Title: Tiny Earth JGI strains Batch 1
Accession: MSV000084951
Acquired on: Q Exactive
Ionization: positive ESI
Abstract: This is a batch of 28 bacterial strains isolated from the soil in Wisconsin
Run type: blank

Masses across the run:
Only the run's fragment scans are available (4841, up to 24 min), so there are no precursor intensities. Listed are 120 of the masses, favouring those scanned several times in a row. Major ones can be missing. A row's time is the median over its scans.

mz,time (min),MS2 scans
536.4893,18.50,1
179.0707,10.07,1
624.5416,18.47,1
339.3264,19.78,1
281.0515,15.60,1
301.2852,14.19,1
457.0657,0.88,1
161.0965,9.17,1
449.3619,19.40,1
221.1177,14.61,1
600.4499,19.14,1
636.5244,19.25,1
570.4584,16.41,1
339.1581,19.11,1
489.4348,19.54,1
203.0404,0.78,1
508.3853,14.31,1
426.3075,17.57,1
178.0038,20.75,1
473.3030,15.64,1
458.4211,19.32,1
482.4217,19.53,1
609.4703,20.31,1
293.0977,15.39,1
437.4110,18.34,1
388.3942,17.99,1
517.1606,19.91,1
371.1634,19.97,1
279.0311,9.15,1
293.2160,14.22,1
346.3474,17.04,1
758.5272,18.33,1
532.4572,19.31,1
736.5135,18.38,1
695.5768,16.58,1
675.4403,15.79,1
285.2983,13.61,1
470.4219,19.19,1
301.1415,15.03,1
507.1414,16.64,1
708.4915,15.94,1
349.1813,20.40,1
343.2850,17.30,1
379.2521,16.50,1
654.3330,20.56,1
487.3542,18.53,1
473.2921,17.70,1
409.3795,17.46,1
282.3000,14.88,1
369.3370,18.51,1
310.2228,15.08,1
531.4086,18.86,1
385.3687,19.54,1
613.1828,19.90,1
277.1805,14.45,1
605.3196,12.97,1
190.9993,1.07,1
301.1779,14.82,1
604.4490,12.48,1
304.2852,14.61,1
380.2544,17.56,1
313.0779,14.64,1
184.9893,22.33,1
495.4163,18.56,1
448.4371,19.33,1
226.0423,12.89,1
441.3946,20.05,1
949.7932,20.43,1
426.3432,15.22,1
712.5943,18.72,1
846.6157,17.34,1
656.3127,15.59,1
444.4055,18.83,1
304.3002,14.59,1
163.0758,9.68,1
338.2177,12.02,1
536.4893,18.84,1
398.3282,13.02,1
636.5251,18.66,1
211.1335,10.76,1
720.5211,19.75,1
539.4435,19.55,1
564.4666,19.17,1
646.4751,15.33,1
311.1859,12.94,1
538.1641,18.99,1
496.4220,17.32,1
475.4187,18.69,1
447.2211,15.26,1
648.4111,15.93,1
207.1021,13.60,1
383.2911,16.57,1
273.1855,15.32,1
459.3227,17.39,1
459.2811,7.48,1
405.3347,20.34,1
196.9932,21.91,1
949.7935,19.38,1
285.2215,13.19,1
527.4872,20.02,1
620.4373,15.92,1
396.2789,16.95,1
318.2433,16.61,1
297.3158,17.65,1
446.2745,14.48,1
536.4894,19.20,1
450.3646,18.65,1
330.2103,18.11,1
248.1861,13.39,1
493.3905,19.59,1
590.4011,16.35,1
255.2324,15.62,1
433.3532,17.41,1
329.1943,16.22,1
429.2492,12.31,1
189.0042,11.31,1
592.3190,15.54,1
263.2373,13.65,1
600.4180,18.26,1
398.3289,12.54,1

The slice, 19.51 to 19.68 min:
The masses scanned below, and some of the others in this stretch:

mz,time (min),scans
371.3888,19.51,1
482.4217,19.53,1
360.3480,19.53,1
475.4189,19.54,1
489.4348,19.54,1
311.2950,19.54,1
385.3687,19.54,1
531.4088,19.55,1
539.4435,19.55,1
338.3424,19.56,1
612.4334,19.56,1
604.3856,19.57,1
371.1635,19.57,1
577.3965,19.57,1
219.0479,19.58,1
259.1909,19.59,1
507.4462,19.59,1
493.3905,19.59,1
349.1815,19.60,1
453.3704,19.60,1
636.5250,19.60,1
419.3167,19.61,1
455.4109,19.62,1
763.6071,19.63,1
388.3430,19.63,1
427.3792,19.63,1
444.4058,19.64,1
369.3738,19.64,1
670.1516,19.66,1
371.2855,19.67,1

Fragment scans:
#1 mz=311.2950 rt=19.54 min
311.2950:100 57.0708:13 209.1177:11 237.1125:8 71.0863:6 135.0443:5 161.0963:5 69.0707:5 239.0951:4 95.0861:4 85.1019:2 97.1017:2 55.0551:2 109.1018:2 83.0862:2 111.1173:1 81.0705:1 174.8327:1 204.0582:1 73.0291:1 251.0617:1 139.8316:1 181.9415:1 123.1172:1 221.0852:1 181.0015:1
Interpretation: Ion C20H39O2+, likely [M+H]+ of C20H38O2; structure open.
Chance of each structure for C20H38O2 [M+H]+: oleyl acetate, CCCCCCCCC=CCCCCCCCCOC(C)=O, p=14%; none of these, p=86%
Assigned peaks: 311.2950: C20H39O2+ precursor; 123.1172: C9H15+; 111.1173: C8H15+; 109.1018: C8H13+; 97.1017: C7H13+; 95.0861: C7H11+; 85.1019: C6H13+; 83.0862: C6H11+; 81.0705: C6H9+; 73.0291: C3H5O2+; 71.0863: C5H11+; 69.0707: C5H9+; 57.0708: C4H9+; 55.0551: C4H7+

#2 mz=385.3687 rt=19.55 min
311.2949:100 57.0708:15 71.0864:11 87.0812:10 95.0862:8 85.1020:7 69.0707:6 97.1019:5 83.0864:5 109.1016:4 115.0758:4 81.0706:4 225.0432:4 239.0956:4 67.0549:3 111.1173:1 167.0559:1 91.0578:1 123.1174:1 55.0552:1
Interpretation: [M+H]+ of C24H48O3; probably 2-butoxyethyl octadecanoate, CCCCCCCCCCCCCCCCCC(=O)OCCOCCCC or a near isomer. Class: Fatty Acyls.
Assigned peaks: 311.2949: C20H39O2+; 115.0758: C6H11O2+; 109.1016: C8H13+; 97.1019: C7H13+; 95.0862: C7H11+; 87.0812: C5H11O+; 85.1020: C6H13+; 83.0864: C6H11+; 81.0706: C6H9+; 71.0864: C5H11+; 69.0707: C5H9+; 57.0708: C4H9+

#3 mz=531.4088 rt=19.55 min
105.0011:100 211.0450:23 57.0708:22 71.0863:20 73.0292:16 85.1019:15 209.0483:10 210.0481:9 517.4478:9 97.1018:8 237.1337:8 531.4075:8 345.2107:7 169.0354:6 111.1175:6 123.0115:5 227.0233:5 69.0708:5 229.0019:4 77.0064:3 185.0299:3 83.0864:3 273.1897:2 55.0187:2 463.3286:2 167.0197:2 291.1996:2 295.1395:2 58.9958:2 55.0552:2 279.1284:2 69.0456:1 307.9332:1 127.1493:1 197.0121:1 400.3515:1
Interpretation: [M+H]+ of C30H58O5S; probably CCCCCCCCCCCCOC(=O)CCSCCC(=O)OCCCCCCC(O)CCCCC or a near isomer. Class: Carboxylic acids and derivatives.
Assigned peaks: 531.4075: C30H59O5S+ precursor; 345.2107: C18H33O4S+; 209.0483: C7H13O5S+; 123.0115: C3H7O3S+; 111.1175: C8H15+; 105.0011: C3H5O2S+; 97.1018: C7H13+; 85.1019: C6H13+; 73.0292: C3H5O2+; 71.0863: C5H11+; 69.0708: C5H9+; 57.0708: C4H9+

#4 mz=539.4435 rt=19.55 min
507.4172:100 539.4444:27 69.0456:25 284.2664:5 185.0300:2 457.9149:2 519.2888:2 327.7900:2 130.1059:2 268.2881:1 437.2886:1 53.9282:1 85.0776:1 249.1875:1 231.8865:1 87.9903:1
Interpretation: Tentative formulas, best first: C31H59N2O5+ 0.49. Mass differences fit CH4O to 507.4172. Low-mass fragments fit 69.0456 C3H5N2+.

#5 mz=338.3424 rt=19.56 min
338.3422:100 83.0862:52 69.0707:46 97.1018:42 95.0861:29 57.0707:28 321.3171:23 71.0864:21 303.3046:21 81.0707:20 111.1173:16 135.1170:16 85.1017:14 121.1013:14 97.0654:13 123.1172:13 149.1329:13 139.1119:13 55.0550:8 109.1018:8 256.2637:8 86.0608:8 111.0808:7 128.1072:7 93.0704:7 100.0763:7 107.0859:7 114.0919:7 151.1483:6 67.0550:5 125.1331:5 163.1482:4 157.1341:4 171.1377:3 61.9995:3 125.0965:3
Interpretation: FA 22:1 amide, C22H43NO, [M+H]+ (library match). Class: fatty acid amide.
Assigned peaks: 338.3422: C22H44NO+ precursor; 321.3171: C22H41O+; 163.1482: C12H19+; 149.1329: C11H17+; 139.1119: C9H15O+; 135.1170: C10H15+; 128.1072: C7H14NO+; 125.1331: C9H17+; 125.0965: C8H13O+; 123.1172: C9H15+; 121.1013: C9H13+; 114.0919: C6H12NO+; 111.1173: C8H15+; 111.0808: C7H11O+; 109.1018: C8H13+; 107.0859: C8H11+; 100.0763: C5H10NO+; 97.1018: C7H13+; 97.0654: C6H9O+; 95.0861: C7H11+; 93.0704: C7H9+; 86.0608: C4H8NO+; 85.1017: C6H13+; 83.0862: C6H11+; 81.0707: C6H9+; 71.0864: C5H11+; 69.0707: C5H9+; 67.0550: C5H7+; 57.0707: C4H9+; 55.0550: C4H7+

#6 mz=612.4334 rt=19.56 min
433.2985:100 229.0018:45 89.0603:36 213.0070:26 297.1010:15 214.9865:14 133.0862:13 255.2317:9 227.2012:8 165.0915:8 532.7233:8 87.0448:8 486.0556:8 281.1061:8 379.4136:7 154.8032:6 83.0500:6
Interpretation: Low-mass fragments fit 133.0862 C6H13O3+, 89.0603 C4H9O2+, 87.0448 C4H7O2+, 83.0500 C5H7O+. Often a marker: 89.0603 (polyethylene glycol unit); isomers are possible.

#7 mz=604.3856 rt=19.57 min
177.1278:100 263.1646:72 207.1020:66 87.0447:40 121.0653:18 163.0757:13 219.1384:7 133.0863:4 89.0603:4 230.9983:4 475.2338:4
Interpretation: [M+NH4]+ of C34H50O8, probably Cc1cc(CCC(=O)OCCOCCOCCOC(=O)CCc2cc(C)c(O)c(C(C)(C)C)c2)cc(C(C)(C)C)c1O. Class: Benzene and substituted derivatives.
Chance of each structure for C34H50O8 [M+NH4]+: Cc1cc(CCC(=O)OCCOCCOCCOC(=O)CCc2cc(C)c(O)c(C(C)(C)C)c2)cc(C(C)(C)C)c1O, p=72%; none of these, p=28%
Assigned peaks: 263.1646: C16H23O3+ (piece *CCOC(=O)CCc1cc(C)c(O)c(C(C)(C)C)c1); 219.1384: C14H19O2+ (piece *C(=O)CCc1cc(C)c(O)c(C(C)(C)C)c1); 207.1020: C12H15O3+; 177.1278: C12H17O+ (piece *Cc1cc(C)c(O)c(C(C)(C)C)c1); 163.0757: C10H11O2+; 121.0653: C8H9O+; 87.0447: C4H7O2+

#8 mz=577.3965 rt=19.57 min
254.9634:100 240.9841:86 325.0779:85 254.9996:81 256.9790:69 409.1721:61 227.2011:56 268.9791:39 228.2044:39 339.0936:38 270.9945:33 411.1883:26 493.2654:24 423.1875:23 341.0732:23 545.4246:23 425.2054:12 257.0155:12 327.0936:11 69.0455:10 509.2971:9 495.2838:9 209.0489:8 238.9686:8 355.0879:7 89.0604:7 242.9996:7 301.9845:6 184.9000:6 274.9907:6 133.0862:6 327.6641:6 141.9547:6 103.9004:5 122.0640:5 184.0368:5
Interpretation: Low-mass fragments fit 133.0862 C6H13O3+, 89.0604 C4H9O2+, 69.0455 C3H5N2+.

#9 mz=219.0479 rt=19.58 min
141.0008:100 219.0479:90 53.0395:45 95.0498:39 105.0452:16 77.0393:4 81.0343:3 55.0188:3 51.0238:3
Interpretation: Ion C12H11O2S+, likely [M+H]+ of C12H10O2S; structure open. Class: Benzene and substituted derivatives.
Chance of each structure for C12H10O2S [M+H]+: Diphenylsulfone, O=S(=O)(c1ccccc1)c1ccccc1, p=45%; none of these, p=55%
Assigned peaks: 219.0479: C12H11O2S+ precursor; 141.0008: C6H5O2S+; 95.0498: C6H7O+; 77.0393: C6H5+; 53.0395: C4H5+

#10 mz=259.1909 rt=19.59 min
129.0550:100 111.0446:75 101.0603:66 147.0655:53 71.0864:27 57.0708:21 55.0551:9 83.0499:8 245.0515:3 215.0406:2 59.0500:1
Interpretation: [M+H]+ of C14H26O4; probably Mono(2-ethylhexyl) adipate, CCCCC(CC)COC(=O)CCCCC(=O)O or a near isomer. Class: Fatty Acyls.
Chance of each structure for C14H26O4 [M+H]+: Mono(2-ethylhexyl) adipate, CCCCC(CC)COC(=O)CCCCC(=O)O, p=23%; Diisobutyl adipate, CC(C)COC(=O)CCCCC(=O)OCC(C)C, p=4%; none of these, p=73%
Assigned peaks: 147.0655: C6H11O4+; 129.0550: C6H9O3+; 111.0446: C6H7O2+; 101.0603: C5H9O2+; 83.0499: C5H7O+; 71.0864: C5H11+; 57.0708: C4H9+; 55.0551: C4H7+

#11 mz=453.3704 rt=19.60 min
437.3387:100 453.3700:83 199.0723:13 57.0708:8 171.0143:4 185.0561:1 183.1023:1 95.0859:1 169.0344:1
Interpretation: Tentative formulas, best first: C26H49N2O4+ 0.71. The first would be C26H48N2O4 as [M+H]+. Assuming C26H49N2O4+: fragment formulas: 437.3387 C25H45N2O4+, 199.0723 C8H11N2O4+, 57.0708 C4H9+.

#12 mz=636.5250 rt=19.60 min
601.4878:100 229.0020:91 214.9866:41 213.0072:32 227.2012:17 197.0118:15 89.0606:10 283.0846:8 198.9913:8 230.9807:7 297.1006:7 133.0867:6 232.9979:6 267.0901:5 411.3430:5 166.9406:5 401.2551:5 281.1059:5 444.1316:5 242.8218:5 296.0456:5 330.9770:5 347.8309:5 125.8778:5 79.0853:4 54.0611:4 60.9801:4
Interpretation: Mass differences fit H2O + NH3 to 601.4878. Low-mass fragments fit 133.0867 C6H13O3+, 89.0606 C4H9O2+.

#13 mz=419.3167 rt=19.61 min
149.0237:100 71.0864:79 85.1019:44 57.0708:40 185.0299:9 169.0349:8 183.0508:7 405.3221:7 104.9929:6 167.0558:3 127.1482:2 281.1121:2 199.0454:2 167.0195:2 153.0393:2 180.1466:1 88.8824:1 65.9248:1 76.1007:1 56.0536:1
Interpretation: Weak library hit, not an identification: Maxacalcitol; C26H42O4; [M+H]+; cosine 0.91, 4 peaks. Tentative formulas, best first: C26H43O4+ 0.88. The first would be C26H42O4 as [M+H]+. Assuming C26H43O4+: fragment formulas: 149.0237 C8H5O3+, 85.1019 C6H13+, 71.0864 C5H11+, 57.0708 C4H9+.

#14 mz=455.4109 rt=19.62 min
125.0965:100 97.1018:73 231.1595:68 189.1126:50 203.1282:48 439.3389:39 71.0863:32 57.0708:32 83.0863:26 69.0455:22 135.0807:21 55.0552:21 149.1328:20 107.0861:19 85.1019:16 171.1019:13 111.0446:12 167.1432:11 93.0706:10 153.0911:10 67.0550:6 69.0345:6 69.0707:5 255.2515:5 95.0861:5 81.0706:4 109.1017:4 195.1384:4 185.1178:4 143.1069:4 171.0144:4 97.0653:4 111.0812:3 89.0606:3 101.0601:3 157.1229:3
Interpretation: Ion C28H55O4+, likely [M+H]+ of C28H54O4; structure open. Class: Fatty Acyls.
Assigned peaks: 231.1595: C12H23O4+; 203.1282: C10H19O4+; 195.1384: C12H19O2+; 189.1126: C9H17O4+; 171.1019: C9H15O3+; 167.1432: C11H19O+; 153.0911: C9H13O2+; 149.1328: C11H17+; 135.0807: C9H11O+; 125.0965: C8H13O+; 111.0446: C6H7O2+; 109.1017: C8H13+; 107.0861: C8H11+; 97.1018: C7H13+; 95.0861: C7H11+; 93.0706: C7H9+; 85.1019: C6H13+; 83.0863: C6H11+; 81.0706: C6H9+; 71.0863: C5H11+; 69.0707: C5H9+; 69.0345: C4H5O+; 67.0550: C5H7+; 57.0708: C4H9+; 55.0552: C4H7+

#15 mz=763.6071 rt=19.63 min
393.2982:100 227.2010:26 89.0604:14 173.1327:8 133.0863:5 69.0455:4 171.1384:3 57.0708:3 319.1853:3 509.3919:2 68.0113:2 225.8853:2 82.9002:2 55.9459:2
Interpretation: [2M+Na]+ of C22H42O4, probably Di(2-ethylhexyl) adipate, CCCCC(CC)COC(=O)CCCCC(=O)OCC(CC)CCCC. Class: Fatty Acyls. Another ion of the same compound would help confirm this.
Assigned peaks: 393.2982: C22H42NaO4+; 227.2010: C14H27O2+; 173.1327: C13H17+

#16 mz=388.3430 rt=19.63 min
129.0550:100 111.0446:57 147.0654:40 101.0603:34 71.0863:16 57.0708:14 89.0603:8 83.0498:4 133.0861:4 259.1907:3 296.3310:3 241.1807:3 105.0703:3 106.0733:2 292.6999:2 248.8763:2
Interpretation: The ion is C22H46NO4+. Class: Fatty Acyls.
Assigned peaks: 147.0654: C6H11O4+; 129.0550: C6H9O3+; 111.0446: C6H7O2+; 101.0603: C5H9O2+; 71.0863: C5H11+; 57.0708: C4H9+

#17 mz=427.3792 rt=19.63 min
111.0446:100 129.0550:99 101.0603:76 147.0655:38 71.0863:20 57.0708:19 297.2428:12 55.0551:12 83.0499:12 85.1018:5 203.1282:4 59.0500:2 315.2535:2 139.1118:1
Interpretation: Ion C26H51O4+, likely [M+H]+ of C26H50O4; structure open. Class: Fatty Acyls.
Chance of each structure for C26H50O4 [M+H]+: bis(8-methylnonyl) hexanedioate, CC(C)CCCCCCCOC(=O)CCCCC(=O)OCCCCCCCC(C)C, p=7%; didecyl hexanedioate, CCCCCCCCCCOC(=O)CCCCC(=O)OCCCCCCCCCC, p=3%; none of these, p=90%
Assigned peaks: 297.2428: C18H33O3+; 203.1282: C10H19O4+; 147.0655: C6H11O4+; 129.0550: C6H9O3+; 111.0446: C6H7O2+; 101.0603: C5H9O2+; 85.1018: C6H13+; 83.0499: C5H7O+; 71.0863: C5H11+; 57.0708: C4H9+; 55.0551: C4H7+

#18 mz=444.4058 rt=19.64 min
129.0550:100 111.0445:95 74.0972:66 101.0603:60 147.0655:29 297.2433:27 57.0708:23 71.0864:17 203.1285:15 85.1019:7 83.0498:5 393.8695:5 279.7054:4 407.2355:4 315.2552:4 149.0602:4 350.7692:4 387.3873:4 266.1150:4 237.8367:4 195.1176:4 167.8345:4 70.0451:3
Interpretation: The ion is C26H54NO4+. Class: Fatty Acyls.
Assigned peaks: 315.2552: C18H35O4+; 203.1285: C10H19O4+; 147.0655: C6H11O4+; 129.0550: C6H9O3+; 111.0445: C6H7O2+; 101.0603: C5H9O2+; 85.1019: C6H13+; 83.0498: C5H7O+; 71.0864: C5H11+; 57.0708: C4H9+

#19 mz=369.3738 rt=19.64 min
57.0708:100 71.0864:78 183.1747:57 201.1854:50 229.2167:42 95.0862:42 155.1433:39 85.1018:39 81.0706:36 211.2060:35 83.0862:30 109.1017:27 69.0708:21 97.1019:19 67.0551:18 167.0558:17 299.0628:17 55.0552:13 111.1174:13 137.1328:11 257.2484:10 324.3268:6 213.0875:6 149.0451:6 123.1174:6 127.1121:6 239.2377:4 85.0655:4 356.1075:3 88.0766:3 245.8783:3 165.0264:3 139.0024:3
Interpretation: Ion C24H49O2+, likely [M+H]+ of C24H48O2; structure open.
Chance of each structure for C24H48O2 [M+H]+: lignoceric acid, CCCCCCCCCCCCCCCCCCCCCCCC(=O)O, p=17%; none of these, p=83%
Assigned peaks: 257.2484: C16H33O2+; 239.2377: C16H31O+; 229.2167: C14H29O2+; 211.2060: C14H27O+; 201.1854: C12H25O2+; 183.1747: C12H23O+; 155.1433: C10H19O+; 137.1328: C10H17+; 127.1121: C8H15O+; 123.1174: C9H15+; 111.1174: C8H15+; 109.1017: C8H13+; 97.1019: C7H13+; 95.0862: C7H11+; 85.1018: C6H13+; 83.0862: C6H11+; 81.0706: C6H9+; 71.0864: C5H11+; 69.0708: C5H9+; 67.0551: C5H7+; 57.0708: C4H9+; 55.0552: C4H7+

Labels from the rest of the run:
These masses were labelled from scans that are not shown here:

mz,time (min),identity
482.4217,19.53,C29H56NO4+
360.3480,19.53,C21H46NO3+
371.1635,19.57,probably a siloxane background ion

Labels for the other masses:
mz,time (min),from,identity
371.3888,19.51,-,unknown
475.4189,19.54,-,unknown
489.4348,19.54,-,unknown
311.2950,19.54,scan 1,probably C20H38O2 [M+H]+
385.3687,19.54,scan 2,"likely 2-butoxyethyl octadecanoate or an isomer, C24H48O3 [M+H]+"
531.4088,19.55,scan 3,"likely CCCCCCCCCCCCOC(=O)CCSCCC(=O)OCCCCCCC(O)CCCCC or an isomer, C30H58O5S [M+H]+, usually a lab contaminant"
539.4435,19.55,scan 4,unknown
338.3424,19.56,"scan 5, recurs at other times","putatively FA 22:1 amide, C22H43NO [M+H]+, usually a lab contaminant (perhaps background, or a peak's tail)"
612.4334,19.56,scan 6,unknown
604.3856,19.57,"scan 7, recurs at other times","likely Cc1cc(CCC(=O)OCCOCCOCCOC(=O)CCc2cc(C)c(O)c(C(C)(C)C)c2)cc(C(C)(C)C)c1O, C34H50O8 [M+NH4]+, usually a lab contaminant (perhaps background, or a peak's tail)"
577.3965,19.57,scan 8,unknown
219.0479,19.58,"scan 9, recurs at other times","probably C12H10O2S [M+H]+ (perhaps background, or a peak's tail)"
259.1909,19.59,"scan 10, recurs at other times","likely Mono(2-ethylhexyl) adipate or an isomer, C14H26O4 [M+H]+, usually a lab contaminant (perhaps background, or a peak's tail)"
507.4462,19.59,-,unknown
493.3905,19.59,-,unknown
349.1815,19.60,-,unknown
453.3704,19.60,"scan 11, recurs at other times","unknown (perhaps background, or a peak's tail)"
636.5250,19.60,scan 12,unknown
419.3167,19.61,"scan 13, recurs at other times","unknown (perhaps background, or a peak's tail)"
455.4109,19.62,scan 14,probably C28H54O4 [M+H]+
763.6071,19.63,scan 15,"likely Di(2-ethylhexyl) adipate, C22H42O4 [2M+Na]+, usually a lab contaminant"
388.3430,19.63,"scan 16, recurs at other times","C22H46NO4+ (perhaps background, or a peak's tail)"
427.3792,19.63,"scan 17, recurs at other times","probably C26H50O4 [M+H]+ (perhaps background, or a peak's tail)"
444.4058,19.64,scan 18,C26H54NO4+
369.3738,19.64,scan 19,probably C24H48O2 [M+H]+
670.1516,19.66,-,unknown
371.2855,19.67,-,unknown